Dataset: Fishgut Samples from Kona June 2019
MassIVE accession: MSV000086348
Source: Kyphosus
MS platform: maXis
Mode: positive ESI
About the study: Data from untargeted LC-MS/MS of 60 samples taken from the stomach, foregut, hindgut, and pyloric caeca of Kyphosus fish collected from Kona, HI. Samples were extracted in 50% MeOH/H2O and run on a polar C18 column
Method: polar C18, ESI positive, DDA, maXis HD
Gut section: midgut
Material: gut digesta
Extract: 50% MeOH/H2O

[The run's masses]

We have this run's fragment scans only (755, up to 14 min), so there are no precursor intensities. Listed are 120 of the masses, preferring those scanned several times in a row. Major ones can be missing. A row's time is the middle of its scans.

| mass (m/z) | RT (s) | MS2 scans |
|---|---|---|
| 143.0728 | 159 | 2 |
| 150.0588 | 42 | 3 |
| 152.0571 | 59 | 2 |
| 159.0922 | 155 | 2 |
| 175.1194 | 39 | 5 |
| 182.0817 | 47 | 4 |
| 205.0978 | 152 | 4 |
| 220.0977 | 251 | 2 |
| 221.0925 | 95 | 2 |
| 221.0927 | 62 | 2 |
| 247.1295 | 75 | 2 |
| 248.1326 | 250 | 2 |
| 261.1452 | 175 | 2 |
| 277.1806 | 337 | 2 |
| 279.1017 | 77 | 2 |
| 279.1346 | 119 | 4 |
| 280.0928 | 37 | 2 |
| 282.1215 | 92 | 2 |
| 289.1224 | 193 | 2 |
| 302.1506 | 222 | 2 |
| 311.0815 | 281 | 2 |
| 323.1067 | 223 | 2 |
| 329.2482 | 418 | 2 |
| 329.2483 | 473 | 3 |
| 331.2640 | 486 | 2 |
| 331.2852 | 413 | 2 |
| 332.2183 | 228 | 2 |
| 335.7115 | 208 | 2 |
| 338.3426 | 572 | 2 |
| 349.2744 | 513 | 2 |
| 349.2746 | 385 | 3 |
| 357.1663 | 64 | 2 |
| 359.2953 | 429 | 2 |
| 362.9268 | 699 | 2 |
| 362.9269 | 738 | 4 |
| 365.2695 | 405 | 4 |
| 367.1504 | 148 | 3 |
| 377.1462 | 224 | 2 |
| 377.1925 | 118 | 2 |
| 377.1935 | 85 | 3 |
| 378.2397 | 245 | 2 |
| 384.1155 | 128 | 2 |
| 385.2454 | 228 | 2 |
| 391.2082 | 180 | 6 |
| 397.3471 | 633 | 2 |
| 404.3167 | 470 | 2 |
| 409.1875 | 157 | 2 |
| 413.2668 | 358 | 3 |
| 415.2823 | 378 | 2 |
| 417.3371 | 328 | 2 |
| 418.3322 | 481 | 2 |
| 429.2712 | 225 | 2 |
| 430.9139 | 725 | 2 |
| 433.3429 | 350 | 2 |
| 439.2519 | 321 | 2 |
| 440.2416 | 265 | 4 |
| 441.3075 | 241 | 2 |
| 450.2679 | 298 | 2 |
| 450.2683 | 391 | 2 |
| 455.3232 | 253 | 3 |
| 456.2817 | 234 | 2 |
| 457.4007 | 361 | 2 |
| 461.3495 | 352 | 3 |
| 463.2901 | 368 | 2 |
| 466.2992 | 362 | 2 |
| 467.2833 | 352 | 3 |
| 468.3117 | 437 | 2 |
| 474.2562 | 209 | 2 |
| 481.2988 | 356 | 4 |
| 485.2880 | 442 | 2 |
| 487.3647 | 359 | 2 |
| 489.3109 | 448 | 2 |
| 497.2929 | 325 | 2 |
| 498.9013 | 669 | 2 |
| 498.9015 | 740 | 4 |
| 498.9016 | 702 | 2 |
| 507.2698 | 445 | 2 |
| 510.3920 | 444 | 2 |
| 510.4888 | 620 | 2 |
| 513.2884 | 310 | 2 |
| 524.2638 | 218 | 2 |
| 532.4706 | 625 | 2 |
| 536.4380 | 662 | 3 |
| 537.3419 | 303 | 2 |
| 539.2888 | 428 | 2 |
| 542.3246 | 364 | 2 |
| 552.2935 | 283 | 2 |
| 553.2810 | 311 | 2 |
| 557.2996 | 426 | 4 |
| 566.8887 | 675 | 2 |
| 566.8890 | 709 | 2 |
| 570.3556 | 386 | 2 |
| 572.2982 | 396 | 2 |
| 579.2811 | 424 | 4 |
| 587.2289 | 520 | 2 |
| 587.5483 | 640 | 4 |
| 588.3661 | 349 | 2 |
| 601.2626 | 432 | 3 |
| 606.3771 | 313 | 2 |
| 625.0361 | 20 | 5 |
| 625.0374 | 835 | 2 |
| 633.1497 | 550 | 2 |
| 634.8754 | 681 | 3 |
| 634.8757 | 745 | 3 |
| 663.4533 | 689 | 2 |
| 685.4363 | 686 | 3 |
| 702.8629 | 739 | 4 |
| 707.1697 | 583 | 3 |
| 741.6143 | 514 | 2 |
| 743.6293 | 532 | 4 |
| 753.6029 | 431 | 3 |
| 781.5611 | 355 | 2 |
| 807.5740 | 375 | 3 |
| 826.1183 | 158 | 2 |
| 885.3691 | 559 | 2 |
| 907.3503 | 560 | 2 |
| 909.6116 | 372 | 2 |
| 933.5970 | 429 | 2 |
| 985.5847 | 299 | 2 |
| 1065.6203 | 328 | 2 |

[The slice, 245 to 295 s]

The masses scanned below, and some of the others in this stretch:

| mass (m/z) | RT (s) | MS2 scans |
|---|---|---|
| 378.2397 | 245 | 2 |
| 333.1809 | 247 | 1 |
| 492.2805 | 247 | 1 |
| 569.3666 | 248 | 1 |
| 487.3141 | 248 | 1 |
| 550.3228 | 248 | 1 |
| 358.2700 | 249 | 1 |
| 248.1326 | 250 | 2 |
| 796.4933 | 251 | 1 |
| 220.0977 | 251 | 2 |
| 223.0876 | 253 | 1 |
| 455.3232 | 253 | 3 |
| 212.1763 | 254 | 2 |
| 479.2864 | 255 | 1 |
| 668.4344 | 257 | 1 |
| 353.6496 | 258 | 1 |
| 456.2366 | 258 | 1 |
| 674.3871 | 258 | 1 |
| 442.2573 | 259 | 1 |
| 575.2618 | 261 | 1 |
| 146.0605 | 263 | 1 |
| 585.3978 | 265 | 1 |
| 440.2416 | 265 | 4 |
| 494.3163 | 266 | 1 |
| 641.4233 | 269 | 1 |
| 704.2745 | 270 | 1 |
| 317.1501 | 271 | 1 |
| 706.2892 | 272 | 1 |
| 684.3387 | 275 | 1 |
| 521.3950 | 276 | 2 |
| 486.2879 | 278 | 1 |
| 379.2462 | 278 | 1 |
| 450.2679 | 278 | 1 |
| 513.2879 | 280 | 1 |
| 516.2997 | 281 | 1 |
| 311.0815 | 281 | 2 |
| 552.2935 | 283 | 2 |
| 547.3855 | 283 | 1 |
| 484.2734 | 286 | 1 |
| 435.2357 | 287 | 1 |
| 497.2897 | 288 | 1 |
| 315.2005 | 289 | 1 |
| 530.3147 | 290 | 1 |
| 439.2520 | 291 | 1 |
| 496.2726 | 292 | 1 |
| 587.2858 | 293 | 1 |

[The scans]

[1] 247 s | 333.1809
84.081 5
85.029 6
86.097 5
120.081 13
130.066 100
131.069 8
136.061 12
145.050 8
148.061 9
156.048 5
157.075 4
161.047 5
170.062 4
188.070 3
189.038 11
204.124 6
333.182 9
Ion formula probably C18H25N2O4+. Another ion of the same compound would help confirm this.
Peak formulas, by exact mass: 84.081: C5H10N+; 85.029: C4H5O2+; 86.097: C5H12N+; 120.081: C8H10N+; 130.066: C9H8N+; 136.061: C4H10NO4+ loss of C14H15N; 145.050: C6H9O4+ loss of C12H16N2; 148.061: C5H10NO4+ loss of C13H15N; 204.124: C9H18NO4+ loss of C9H7N; 333.182: C18H25N2O4+ (precursor)

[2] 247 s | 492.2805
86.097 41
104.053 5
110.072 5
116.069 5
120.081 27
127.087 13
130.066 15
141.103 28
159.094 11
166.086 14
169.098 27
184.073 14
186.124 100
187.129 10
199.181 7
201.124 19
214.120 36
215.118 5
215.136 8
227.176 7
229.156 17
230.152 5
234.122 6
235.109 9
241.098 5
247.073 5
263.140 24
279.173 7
Fragments with one fitting formula: 141.103 C7H13N2O+, 130.066 C9H8N+, 120.081 C8H10N+, 86.097 C5H12N+.

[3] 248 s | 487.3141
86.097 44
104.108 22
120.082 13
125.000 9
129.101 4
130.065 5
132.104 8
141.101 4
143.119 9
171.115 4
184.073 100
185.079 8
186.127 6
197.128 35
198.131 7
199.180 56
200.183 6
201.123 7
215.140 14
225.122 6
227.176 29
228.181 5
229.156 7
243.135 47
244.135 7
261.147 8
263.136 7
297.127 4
Fragments with one fitting formula: 143.119 C7H15N2O+, 120.082 C8H10N+, 104.108 C5H14NO+, 86.097 C5H12N+.

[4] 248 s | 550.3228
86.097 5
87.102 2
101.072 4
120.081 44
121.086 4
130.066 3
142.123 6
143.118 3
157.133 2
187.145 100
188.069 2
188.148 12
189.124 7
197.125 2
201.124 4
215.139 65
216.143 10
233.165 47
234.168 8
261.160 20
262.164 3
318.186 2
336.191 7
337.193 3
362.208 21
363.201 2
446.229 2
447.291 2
Ion C27H44N5O7+, likely [M+H]+ of C27H43N5O7; structure open.
Peak formulas, by exact mass: 86.097: C5H12N+; 101.072: C4H9N2O+; 120.081: C8H10N+; 142.123: C8H16NO+; 187.145: C9H19N2O2+; 189.124: C8H17N2O3+; 201.124: C9H17N2O3+; 215.139: C10H19N2O3+; 233.165: C14H21N2O+; 261.160: C15H21N2O2+; 362.208: C19H28N3O4+ loss of C8H16N2O3

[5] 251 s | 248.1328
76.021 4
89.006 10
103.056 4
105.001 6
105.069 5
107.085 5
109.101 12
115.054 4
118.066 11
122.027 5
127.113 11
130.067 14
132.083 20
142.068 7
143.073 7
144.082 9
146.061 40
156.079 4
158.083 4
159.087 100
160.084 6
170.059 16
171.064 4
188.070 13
Ion formula C11H22NO3S+; adduct and structure open. This scan alone may not settle the call. Some main peaks are unassigned, so the spectrum may be mixed.

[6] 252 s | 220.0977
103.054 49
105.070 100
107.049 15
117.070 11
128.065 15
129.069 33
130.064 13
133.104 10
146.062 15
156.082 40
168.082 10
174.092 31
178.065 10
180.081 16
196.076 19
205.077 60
Ion formula C12H14NO3+; adduct and structure open.
Peak formulas, by exact mass: 103.054: C8H7+ loss of C4H7NO3; 105.070: C8H9+ loss of C4H5NO3; 107.049: C7H7O+ loss of C5H7NO2; 117.070: C9H9+ loss of C3H5NO3; 156.082: C11H10N+ loss of CH2O2 + H2O; 174.092: C11H12NO+ loss of CH2O2

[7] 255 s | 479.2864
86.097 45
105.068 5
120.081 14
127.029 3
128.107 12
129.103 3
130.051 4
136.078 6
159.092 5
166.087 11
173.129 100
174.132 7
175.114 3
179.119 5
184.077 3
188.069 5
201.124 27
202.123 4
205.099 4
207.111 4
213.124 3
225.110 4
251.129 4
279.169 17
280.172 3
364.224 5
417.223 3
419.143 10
Ion C24H39N4O6+, likely [M+H]+ of C24H38N4O6; structure open.
Ranked candidates for C24H38N4O6 [M+H]+: CCC(C)C(NC(=O)C(NC(=O)C(N)C(C)O)C(C)C)C(=O)NC(Cc1ccccc1)C(=O)O (in silico) 0.14; CC(C)CC(NC(=O)C(NC(=O)C(N)C(C)O)C(C)C)C(=O)NC(Cc1ccccc1)C(=O)O (in silico) 0.05; none of these 0.81
Peak formulas, by exact mass: 86.097: C5H12N+; 120.081: C8H10N+; 128.107: C7H14NO+; 159.092: C10H11N2+; 166.087: C9H12NO2+; 173.129: C8H17N2O2+; 201.124: C9H17N2O3+; 364.224: C19H30N3O4+ loss of C5H9NO2

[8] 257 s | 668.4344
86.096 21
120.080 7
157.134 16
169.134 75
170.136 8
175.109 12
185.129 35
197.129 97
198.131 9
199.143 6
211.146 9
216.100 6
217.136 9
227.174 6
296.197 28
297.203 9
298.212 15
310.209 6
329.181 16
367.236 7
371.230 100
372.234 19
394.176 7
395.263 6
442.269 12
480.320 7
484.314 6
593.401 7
Ion C32H58N7O8+, likely [M+H]+ of C32H57N7O8; structure open.
Peak formulas, by exact mass: 86.096: C5H12N+; 120.080: C8H10N+; 157.134: C8H17N2O+; 169.134: C9H17N2O+; 175.109: C7H15N2O3+; 185.129: C9H17N2O2+; 197.129: C10H17N2O2+; 296.197: C15H26N3O3+; 298.212: C13H26N6O2+•; 310.209: C11H28N5O5+; 371.230: C17H31N4O5+; 395.263: C15H35N6O6+; 480.320: C24H42N5O5+ loss of C8H16N2O3; 484.314: C23H42N5O6+ loss of C9H16N2O2

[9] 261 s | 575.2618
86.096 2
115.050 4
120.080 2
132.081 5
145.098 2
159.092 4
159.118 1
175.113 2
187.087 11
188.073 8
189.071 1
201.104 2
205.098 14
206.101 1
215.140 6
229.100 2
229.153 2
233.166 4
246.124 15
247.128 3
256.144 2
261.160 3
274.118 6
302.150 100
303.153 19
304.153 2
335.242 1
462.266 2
Ion formula C30H35N6O6+; adduct and structure open.
Peak formulas, by exact mass: 115.050: C4H7N2O2+; 132.081: C9H10N+; 159.092: C10H11N2+; 187.087: C11H11N2O+; 205.098: C11H13N2O2+; 215.140: C10H19N2O3+; 246.124: C13H16N3O2+; 302.150: C16H20N3O3+

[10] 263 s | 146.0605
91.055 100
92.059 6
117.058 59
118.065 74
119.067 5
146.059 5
Ion formula C9H8NO+; adduct and structure open.
Peak formulas, by exact mass: 91.055: C7H7+ loss of C2HNO; 117.058: C8H7N+•; 118.065: C8H8N+ loss of CO; 146.059: C9H8NO+ (precursor)

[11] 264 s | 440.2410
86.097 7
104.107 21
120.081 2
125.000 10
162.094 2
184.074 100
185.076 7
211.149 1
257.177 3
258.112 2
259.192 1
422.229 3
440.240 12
Lipid PC 11:0 (C19H38NO8P, [M+H]+); chains and positions are not fixed.
Peak formulas, by exact mass: 86.097: C5H12N+; 104.107: C5H14NO+; 125.000: C2H6O4P+; 184.074: C5H15NO4P+; 440.240: C19H39NO8P+ (precursor)

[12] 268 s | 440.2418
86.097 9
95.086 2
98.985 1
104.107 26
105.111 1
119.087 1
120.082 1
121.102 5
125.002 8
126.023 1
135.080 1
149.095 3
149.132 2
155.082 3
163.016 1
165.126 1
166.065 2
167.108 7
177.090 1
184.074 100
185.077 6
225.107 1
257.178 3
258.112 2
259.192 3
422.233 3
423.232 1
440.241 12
Lipid PC 11:0 (C19H38NO8P, [M+H]+); chains and positions are not fixed.
Peak formulas, by exact mass: 86.097: C5H12N+; 104.107: C5H14NO+; 121.102: C9H13+; 167.108: C10H15O2+; 184.074: C5H15NO4P+; 440.241: C19H39NO8P+ (precursor)

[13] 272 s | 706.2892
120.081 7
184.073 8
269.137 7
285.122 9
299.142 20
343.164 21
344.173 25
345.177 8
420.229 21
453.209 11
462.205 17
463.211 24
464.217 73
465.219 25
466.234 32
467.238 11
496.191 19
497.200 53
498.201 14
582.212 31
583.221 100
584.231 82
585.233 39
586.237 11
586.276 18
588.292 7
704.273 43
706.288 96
Ion formula probably C36H44N5O8S+.
Ranked candidates for C36H43N5O8S [M+H]+: C=CC1=C(C)C(Cc2[nH]c(C=c3[nH]c(=CC4=NC(=O)C(C)=C4C(C)SCC(N)C(=O)O)c(C)c3CCC(=O)O)c(CCC(=O)O)c2C)NC1=O 0.12; C=CC1=C(C)C(CC2=NC(=Cc3[nH]c(CC4NC(=O)C(C)=C4C=CSCC(N)C(=O)O)c(C)c3CCC(=O)O)C(CCC(=O)O)=C2C)NC1=O (in silico) 0.03; none of these 0.85
Peak formulas, by exact mass: 120.081: C8H10N+; 269.137: C18H21S+; 285.122: C8H21N4O5S+; 582.212: C34H32NO8+; 586.276: C34H40N3O4S+ loss of C2H4N2O4; 588.292: C34H42N3O4S+ loss of C2H2N2O4; 706.288: C36H44N5O8S+ (precursor)

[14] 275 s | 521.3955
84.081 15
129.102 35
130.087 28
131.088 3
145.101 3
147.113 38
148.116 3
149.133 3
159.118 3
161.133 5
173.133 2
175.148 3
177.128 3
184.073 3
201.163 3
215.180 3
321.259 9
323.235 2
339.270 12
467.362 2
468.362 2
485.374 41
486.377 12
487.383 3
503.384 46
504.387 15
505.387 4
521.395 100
Lys-DCA, CC(CCC(=O)NC(CCCCN)C(=O)O)C1CCC2C3CCC4CC(O)CCC4(C)C3CC(O)C12C or a close isomer (C30H52N2O5, [M+H]+).
Ranked candidates for C30H52N2O5 [M+H]+: Lys-DCA, CC(CCC(=O)NC(CCCCN)C(=O)O)C1CCC2C3CCC4CC(O)CCC4(C)C3CC(O)C12C 0.15; CC(CCC(=O)NCCCCC(N)C(=O)O)C1CCC2C3CCC4CC(O)CCC4(C)C3CC(O)C12C 0.03; none of these 0.82
Peak formulas, by exact mass: 84.081: C5H10N+; 129.102: C6H13N2O+; 130.087: C6H12NO2+; 145.101: C11H13+; 147.113: C6H15N2O2+; 149.133: C11H17+; 159.118: C12H15+; 161.133: C12H17+; 173.133: C13H17+; 175.148: C13H19+; 177.128: C12H17O+; 215.180: C16H23+; 323.235: C18H31N2O3+ loss of C12H22O2; 485.374: C30H49N2O3+ loss of 2 H2O; 503.384: C30H51N2O4+ loss of H2O; 521.395: C30H53N2O5+ (precursor)

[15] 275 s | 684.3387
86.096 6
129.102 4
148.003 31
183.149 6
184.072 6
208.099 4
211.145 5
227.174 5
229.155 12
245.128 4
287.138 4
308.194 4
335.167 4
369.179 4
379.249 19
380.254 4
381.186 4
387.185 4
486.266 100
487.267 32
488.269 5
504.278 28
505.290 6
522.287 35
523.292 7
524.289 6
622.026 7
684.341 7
Ion formula probably C37H50NO11+.
Peak formulas, by exact mass: 86.096: C5H12N+; 379.249: C22H35O5+; 486.266: C31H36NO4+ loss of C6H14O7; 504.278: C31H38NO5+ loss of C6H12O6; 522.287: C31H40NO6+ loss of C6H10O5; 684.341: C37H50NO11+ (precursor)

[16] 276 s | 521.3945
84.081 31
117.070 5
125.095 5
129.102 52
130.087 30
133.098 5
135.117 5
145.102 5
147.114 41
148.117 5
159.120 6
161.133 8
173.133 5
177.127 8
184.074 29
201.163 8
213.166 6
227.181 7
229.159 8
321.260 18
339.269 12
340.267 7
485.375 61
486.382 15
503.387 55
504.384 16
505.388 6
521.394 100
Putatively Lys-HDCA (C30H52N2O5, [M+H]+): CC(CCC(=O)NC(CCCCN)C(=O)O)C1CCC2C3CC(O)C4CC(O)CCC4(C)C3CCC12C Ambiguous: Lys-CDCA (CC(CCC(=O)NC(CCCCN)C(=O)O)C1CCC2C3C(O)CC4CC(O)CCC4(C)C3CCC12C) fits too.
Peak formulas, by exact mass: 84.081: C5H10N+; 129.102: C6H13N2O+; 130.087: C6H12NO2+; 133.098: C5H13N2O2+; 135.117: C10H15+; 145.102: C11H13+; 147.114: C6H15N2O2+; 161.133: C12H17+; 173.133: C13H17+; 177.127: C12H17O+; 227.181: C17H23+; 229.159: C16H21O+; 485.375: C30H49N2O3+ loss of 2 H2O; 486.382: C30H50N2O3+•; 503.387: C30H51N2O4+ loss of H2O; 521.394: C30H53N2O5+ (precursor)

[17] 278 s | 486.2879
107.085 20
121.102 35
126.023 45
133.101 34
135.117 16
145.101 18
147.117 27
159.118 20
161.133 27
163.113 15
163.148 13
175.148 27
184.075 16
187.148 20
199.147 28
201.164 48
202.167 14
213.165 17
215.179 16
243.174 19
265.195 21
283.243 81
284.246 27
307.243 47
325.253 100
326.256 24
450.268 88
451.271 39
Level 2: C25H43NO6S | [M+H]+ | CC(CC(=O)NCCS(=O)(=O)O)C1CCC2C3C(O)CC4CC(O)CCC4(C)C3CCC12C.
Peak formulas, by exact mass: 107.085: C8H11+; 121.102: C9H13+; 126.023: C2H8NO3S+; 133.101: C10H13+; 135.117: C10H15+; 145.101: C11H13+; 147.117: C11H15+; 159.118: C12H15+; 161.133: C12H17+; 163.113: C11H15O+; 163.148: C12H19+; 175.148: C13H19+; 201.164: C15H21+; 213.165: C16H21+; 215.179: C16H23+; 243.174: C17H23O+; 265.195: C20H25+; 283.243: C21H31+; 307.243: C23H31+; 325.253: C23H33O+; 450.268: C25H40NO4S+ loss of 2 H2O

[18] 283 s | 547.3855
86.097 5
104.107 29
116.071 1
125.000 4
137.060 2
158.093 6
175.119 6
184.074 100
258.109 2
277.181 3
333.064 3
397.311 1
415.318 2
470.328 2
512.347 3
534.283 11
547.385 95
Fragments with one fitting formula: 158.093 C6H12N3O2+, 104.107 C5H14NO+.

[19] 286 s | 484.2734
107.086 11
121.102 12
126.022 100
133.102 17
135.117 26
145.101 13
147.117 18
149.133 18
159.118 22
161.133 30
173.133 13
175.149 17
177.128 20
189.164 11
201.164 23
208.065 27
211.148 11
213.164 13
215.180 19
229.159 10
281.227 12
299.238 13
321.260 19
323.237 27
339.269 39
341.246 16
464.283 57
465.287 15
Ion formula probably C25H42NO6S+.
Ranked candidates for C25H41NO6S [M+H]+: CC(CC(=O)NCCS(=O)(=O)O)C1CCC2C3C(O)CC4CC(=O)CCC4(C)C3CCC12C (in silico) 0.07; CC12CCC3C(C(O)CC4CC(=O)CCC43C)C1CCC2CCCC(=O)NCCS(=O)(=O)O 0.06; none of these 0.87
Peak formulas, by exact mass: 107.086: C8H11+; 121.102: C9H13+; 126.022: C2H8NO3S+; 133.102: C10H13+; 135.117: C10H15+; 145.101: C11H13+; 147.117: C11H15+; 149.133: C11H17+; 159.118: C12H15+; 161.133: C12H17+; 173.133: C13H17+; 175.149: C13H19+; 177.128: C12H17O+; 189.164: C14H21+; 201.164: C15H21+; 208.065: C7H14NO4S+; 211.148: C16H19+; 213.164: C16H21+; 215.180: C16H23+; 229.159: C16H21O+; 281.227: C21H29+; 299.238: C21H31O+ loss of C4H11NO5S; 321.260: C24H33+; 323.237: C23H31O+; 339.269: C24H35O+

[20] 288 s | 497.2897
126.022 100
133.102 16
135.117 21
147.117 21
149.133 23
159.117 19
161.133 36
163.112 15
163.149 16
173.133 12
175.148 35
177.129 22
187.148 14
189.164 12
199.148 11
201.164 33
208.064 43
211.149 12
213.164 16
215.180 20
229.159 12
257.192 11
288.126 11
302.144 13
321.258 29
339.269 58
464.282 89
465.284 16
Mass differences fit C6H8O6 to 321.258. Fragments with one fitting formula: 173.133 C13H17+, 163.149 C12H19+, 163.112 C11H15O+, 161.133 C12H17+, 159.117 C12H15+, 149.133 C11H17+, 147.117 C11H15+, 135.117 C10H15+, 133.102 C10H13+.

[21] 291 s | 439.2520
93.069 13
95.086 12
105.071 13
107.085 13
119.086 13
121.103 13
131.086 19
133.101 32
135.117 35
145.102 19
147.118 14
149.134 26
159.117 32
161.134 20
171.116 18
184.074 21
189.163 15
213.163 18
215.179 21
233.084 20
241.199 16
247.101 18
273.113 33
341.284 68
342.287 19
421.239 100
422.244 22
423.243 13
Ion formula C24H39O5S+; adduct and structure open.
Peak formulas, by exact mass: 93.069: C7H9+; 95.086: C7H11+; 105.071: C8H9+; 107.085: C8H11+; 119.086: C9H11+; 131.086: C10H11+; 133.101: C10H13+; 135.117: C10H15+; 145.102: C11H13+; 147.118: C11H15+; 159.117: C12H15+; 161.134: C12H17+; 189.163: C14H21+; 215.179: C16H23+; 233.084: C10H17O4S+; 241.199: C15H29S+ loss of C9H10O5; 247.101: C11H19O4S+ loss of C13H20O; 341.284: C24H37O+ loss of H2O4S

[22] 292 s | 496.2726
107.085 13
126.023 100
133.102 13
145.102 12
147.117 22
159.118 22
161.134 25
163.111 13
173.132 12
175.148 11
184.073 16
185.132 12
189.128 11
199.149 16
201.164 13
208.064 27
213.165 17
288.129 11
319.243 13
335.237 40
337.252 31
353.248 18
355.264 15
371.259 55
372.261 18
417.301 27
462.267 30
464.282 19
Ion formula probably C26H42NO6S+. Class: Steroids and steroid derivatives.
Peak formulas, by exact mass: 107.085: C8H11+; 126.023: C2H8NO3S+; 133.102: C10H13+; 145.102: C11H13+; 147.117: C11H15+; 159.118: C12H15+; 161.134: C12H17+; 173.132: C13H17+; 175.148: C13H19+; 185.132: C14H17+; 189.128: C13H17O+; 199.149: C15H19+; 201.164: C15H21+; 208.064: C7H14NO4S+; 213.165: C16H21+; 288.129: C13H22NO4S+; 319.243: C24H31+; 335.237: C24H31O+; 337.252: C24H33O+; 353.248: C24H33O2+; 355.264: C24H35O2+ loss of C2H7NO4S; 371.259: C24H35O3+ loss of C2H7NO3S; 417.301: C26H41O4+ loss of HNO2S

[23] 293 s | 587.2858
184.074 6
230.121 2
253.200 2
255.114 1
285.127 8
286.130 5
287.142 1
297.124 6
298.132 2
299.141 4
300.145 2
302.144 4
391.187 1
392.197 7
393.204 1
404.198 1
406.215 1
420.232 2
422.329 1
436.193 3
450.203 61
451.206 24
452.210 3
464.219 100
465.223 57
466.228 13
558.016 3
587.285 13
Ion C33H39N4O6+, likely [M+H]+ of C33H38N4O6; structure open.
Peak formulas, by exact mass: 286.130: C13H20NO6+; 297.124: C17H17N2O3+; 392.197: C23H26N3O3+ loss of C10H13NO3; 450.203: C25H28N3O5+ loss of C8H11NO; 464.219: C26H30N3O5+ loss of C7H9NO; 587.285: C33H39N4O6+ (precursor)

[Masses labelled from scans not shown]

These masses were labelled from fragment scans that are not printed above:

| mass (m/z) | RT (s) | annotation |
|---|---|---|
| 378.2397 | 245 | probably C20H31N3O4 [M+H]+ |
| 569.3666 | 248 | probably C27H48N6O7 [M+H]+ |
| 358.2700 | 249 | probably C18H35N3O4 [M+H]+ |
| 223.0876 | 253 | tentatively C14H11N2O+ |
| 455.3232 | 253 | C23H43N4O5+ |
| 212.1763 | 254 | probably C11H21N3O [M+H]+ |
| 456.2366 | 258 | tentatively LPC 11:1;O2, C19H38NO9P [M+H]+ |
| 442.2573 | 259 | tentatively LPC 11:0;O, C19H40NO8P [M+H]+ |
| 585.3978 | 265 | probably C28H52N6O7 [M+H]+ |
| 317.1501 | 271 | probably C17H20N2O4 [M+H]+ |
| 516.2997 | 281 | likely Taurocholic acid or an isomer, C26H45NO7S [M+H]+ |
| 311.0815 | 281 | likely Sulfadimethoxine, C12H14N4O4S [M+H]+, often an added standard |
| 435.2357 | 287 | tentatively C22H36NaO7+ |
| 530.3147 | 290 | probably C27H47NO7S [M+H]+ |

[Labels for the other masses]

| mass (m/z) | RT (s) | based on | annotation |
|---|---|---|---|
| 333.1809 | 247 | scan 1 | tentatively C18H25N2O4+ |
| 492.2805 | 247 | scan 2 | unknown |
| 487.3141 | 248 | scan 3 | unknown |
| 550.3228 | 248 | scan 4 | probably C27H43N5O7 [M+H]+ |
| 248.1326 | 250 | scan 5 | probably C11H22NO3S+ (the spectrum may be mixed) |
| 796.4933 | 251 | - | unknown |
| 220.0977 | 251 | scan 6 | C12H14NO3+ |
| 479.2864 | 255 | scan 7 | probably C24H38N4O6 [M+H]+ |
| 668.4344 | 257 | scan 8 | probably C32H57N7O8 [M+H]+ |
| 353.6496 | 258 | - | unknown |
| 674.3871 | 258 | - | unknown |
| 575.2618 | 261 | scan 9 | C30H35N6O6+ |
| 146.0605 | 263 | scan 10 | C9H8NO+ |
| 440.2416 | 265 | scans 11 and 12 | PC 11:0, C19H38NO8P [M+H]+ |
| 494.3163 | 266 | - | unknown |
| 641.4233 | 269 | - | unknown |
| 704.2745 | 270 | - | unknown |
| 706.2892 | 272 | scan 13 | tentatively C36H44N5O8S+ |
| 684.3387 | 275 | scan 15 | tentatively C37H50NO11+ |
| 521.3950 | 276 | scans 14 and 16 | Lys-DCA or an isomer, C30H52N2O5 [M+H]+ |
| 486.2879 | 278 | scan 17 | putatively CC(CC(=O)NCCS(=O)(=O)O)C1CCC2C3C(O)CC4CC(O)CCC4(C)C3CCC12C, C25H43NO6S [M+H]+ |
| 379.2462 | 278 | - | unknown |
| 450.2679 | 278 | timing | probably [M+H-2H2O]+ of the molecule that gives 486.2879 (C25H43NO6S) |
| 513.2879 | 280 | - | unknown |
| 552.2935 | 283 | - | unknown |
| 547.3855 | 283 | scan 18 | unknown |
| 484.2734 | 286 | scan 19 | tentatively C25H42NO6S+ |
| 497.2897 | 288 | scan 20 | unknown |
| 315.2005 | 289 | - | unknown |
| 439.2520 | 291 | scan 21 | C24H39O5S+ |
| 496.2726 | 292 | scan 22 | tentatively C26H42NO6S+ |
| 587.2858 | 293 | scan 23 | probably C33H38N4O6 [M+H]+ |

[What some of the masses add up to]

- At 278 s, 2 masses probably come from one molecule, putatively CC(CC(=O)NCCS(=O)(=O)O)C1CCC2C3C(O)CC4CC(O)CCC4(C)C3CCC12C (C25H43NO6S): 486.2879 [M+H]+ and 450.2679 [M+H-2H2O]+.